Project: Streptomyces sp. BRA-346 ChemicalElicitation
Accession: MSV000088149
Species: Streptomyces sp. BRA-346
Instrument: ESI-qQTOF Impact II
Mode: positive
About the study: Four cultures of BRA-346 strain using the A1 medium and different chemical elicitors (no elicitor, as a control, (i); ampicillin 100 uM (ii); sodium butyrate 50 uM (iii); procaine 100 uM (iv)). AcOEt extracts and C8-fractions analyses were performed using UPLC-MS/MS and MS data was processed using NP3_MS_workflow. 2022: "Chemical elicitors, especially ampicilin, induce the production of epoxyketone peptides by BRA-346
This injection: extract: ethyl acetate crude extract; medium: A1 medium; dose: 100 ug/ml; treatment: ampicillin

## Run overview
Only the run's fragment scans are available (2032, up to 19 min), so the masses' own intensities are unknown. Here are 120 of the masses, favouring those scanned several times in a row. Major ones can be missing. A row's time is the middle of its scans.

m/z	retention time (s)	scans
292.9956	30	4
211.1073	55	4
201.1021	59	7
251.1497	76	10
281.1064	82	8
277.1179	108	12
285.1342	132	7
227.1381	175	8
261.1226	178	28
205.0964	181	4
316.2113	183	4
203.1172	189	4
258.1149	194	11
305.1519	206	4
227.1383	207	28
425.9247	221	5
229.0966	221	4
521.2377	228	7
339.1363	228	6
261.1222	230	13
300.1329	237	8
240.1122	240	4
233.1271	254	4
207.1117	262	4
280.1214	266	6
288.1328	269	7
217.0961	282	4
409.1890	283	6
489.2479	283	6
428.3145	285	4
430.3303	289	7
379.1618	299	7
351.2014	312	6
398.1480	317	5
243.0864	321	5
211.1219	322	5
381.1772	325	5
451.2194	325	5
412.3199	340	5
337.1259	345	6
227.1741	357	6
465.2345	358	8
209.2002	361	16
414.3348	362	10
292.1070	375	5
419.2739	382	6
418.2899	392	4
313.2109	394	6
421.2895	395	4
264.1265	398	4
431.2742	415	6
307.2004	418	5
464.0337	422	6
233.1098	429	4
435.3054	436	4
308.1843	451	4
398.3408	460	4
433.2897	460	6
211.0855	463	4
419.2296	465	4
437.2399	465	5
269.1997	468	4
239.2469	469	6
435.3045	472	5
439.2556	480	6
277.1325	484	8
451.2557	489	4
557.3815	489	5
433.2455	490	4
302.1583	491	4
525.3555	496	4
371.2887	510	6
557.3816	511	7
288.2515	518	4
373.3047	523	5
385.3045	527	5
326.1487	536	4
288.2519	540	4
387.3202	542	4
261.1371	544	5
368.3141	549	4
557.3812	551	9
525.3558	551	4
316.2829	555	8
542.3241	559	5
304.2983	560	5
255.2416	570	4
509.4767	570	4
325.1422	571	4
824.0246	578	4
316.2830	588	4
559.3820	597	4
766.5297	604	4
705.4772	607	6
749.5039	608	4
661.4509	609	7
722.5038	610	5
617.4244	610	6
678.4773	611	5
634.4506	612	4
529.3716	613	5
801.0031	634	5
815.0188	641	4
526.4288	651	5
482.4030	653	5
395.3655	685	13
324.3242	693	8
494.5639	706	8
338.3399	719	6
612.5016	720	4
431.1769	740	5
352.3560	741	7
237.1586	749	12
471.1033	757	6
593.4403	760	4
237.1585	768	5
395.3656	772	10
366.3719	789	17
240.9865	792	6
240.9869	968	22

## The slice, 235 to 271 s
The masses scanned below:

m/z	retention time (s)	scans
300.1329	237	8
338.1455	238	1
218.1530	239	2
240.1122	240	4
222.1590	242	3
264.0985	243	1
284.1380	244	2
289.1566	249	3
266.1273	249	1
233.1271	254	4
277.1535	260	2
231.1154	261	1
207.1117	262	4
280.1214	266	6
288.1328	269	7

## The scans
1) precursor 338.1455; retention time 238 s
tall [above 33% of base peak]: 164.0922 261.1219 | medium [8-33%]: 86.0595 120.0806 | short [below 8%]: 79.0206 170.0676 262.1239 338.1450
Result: Low-mass fragments fit 164.0922 C7H10N5+, 120.0806 C8H10N+, 86.0595 C4H8NO+. Ranked ion formulas (unconfirmed): C14H20N5O5+, score 0.12.

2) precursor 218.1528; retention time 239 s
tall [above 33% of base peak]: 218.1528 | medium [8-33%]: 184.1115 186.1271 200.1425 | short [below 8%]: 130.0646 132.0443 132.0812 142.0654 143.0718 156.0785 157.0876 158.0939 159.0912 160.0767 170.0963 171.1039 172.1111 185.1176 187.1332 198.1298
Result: Ion C14H20NO+, likely [M+H]+ of C14H19NO; structure open.

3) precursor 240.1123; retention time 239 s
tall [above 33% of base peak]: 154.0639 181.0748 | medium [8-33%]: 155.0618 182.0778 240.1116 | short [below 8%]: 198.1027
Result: Ion C14H14N3O+, likely [M+H]+ of C14H13N3O; structure open.
Ranked candidates for C14H13N3O [M+H]+:
  17% CC(=O)NCc1nccc2c1[nH]c1ccccc12 (in silico)
  4% N-[3-(5-cyano-1H-indol-3-yl)prop-2-enyl]acetamide, CC(=O)NCC=Cc1c[nH]c2ccc(C#N)cc12
  79% other

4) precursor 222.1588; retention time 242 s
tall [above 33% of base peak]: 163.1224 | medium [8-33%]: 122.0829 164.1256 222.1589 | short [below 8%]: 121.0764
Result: Ion C12H20N3O+, likely [M+H]+ of C12H19N3O; structure open.

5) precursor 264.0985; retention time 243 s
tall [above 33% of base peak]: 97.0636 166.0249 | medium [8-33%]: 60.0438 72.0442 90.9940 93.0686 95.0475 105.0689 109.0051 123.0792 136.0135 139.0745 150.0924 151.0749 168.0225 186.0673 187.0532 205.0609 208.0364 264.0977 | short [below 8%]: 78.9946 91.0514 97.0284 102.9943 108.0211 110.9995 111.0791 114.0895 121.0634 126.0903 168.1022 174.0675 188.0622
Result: Losses from the precursor: C2H8NO4P to 123.0792. Low-mass fragments fit 105.0689 C8H9+, 97.0284 C5H5O2+, 93.0686 C7H9+, 72.0442 C3H6NO+, 60.0438 C2H6NO+.

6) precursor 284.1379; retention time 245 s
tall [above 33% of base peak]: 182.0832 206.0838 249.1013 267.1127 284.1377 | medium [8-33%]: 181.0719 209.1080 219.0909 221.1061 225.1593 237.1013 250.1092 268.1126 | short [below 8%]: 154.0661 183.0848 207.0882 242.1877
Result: Ion C16H18N3O2+, likely [M+H]+ of C16H17N3O2; structure open.
Ranked candidates for C16H17N3O2 [M+H]+:
  16% NC(=O)C(CCO)Cc1nccc2c1[nH]c1ccccc12 (in silico)
  84% other

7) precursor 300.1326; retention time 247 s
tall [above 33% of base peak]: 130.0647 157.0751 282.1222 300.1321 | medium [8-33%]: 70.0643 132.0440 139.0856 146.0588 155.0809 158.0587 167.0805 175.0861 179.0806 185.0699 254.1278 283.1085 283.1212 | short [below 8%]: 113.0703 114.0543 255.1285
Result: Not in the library, but it fragments like a known compound (CC(C)CC1NC(=O)C2CC3(O)c4ccccc4NC3N2C1=O) offset by -16.0313 = -CH4. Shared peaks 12, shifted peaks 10. Formula C16H17N3O3, [M+H]+. Treat the relationship as a lead only.

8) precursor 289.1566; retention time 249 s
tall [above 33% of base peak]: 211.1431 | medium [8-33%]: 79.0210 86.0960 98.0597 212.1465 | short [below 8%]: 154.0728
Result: Low-mass fragments fit 98.0597 C5H8NO+, 86.0960 C5H12N+. Ranked ion formulas (unconfirmed): C13H25N2O3S+, score 0.89. The first would be C13H24N2O3S as [M+H]+.

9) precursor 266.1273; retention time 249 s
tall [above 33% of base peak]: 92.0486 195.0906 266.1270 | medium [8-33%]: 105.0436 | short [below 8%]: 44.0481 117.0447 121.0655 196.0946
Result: Tentative composition C16H16N3O+.

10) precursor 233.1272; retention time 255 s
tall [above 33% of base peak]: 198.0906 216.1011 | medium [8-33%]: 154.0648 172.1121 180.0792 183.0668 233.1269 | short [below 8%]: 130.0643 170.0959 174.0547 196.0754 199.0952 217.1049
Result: Ion C13H17N2O2+, likely [M+H]+ of C13H16N2O2; structure open.

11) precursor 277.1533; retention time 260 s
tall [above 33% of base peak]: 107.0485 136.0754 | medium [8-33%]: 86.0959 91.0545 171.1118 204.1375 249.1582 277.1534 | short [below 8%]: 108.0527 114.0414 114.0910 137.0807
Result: Level 2: Cyclo(Tyr-Leu) | C15H20N2O3 | [M+H]+ | CC(C)CC1NC(=O)C(Cc2ccc(O)cc2)NC1=O A positional isomer or stereoisomer could give the same spectrum.

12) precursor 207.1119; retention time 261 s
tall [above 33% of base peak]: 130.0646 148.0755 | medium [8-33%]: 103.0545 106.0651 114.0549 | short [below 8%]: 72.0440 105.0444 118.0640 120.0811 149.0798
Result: Ion C11H15N2O2+, likely [M+H]+ of C11H14N2O2; structure open.
Ranked candidates for C11H14N2O2 [M+H]+:
  45% N-Acetylkynuramine, CC(=O)NCCC(=O)c1ccccc1N
  55% other

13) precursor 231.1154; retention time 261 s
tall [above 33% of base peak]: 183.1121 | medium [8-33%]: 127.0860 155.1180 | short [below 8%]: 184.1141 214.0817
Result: Losses from the precursor: CH4S to 183.1121. [M+H]+ of C10H18N2O2S; probably 3-(2-methylsulfanylethyl)-6-propan-2-ylpiperazine-2,5-dione, CSCCC1NC(=O)C(C(C)C)NC1=O or a near isomer.

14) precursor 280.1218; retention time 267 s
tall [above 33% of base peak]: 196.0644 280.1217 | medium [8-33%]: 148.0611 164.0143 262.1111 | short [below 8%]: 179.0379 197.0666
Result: Ion C12H18N5OS+, likely [M+H]+ of C12H17N5OS; structure open. Likely class: Imidazopyrimidines.

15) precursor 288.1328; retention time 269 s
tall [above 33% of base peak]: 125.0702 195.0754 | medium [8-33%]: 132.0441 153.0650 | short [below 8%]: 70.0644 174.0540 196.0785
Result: Composition C15H18N3O3+; not identified further.

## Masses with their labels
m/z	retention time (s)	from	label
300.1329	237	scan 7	probably C16H17N3O3 [M+H]+
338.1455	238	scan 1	no label
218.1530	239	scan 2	probably C14H19NO [M+H]+
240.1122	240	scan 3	probably C14H13N3O [M+H]+
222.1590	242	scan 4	probably C12H19N3O [M+H]+
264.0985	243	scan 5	no label
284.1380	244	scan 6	probably C16H17N3O2 [M+H]+
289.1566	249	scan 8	no label
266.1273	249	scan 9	tentatively C16H16N3O+
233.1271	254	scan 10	probably C13H16N2O2 [M+H]+
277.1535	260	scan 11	putatively Cyclo(Tyr-Leu) or an isomer, C15H20N2O3 [M+H]+
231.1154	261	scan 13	likely 3-(2-methylsulfanylethyl)-6-propan-2-ylpiperazine-2,5-dione or an isomer, C10H18N2O2S [M+H]+
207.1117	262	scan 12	probably C11H14N2O2 [M+H]+
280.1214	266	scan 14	probably C12H17N5OS [M+H]+
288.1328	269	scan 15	C15H18N3O3+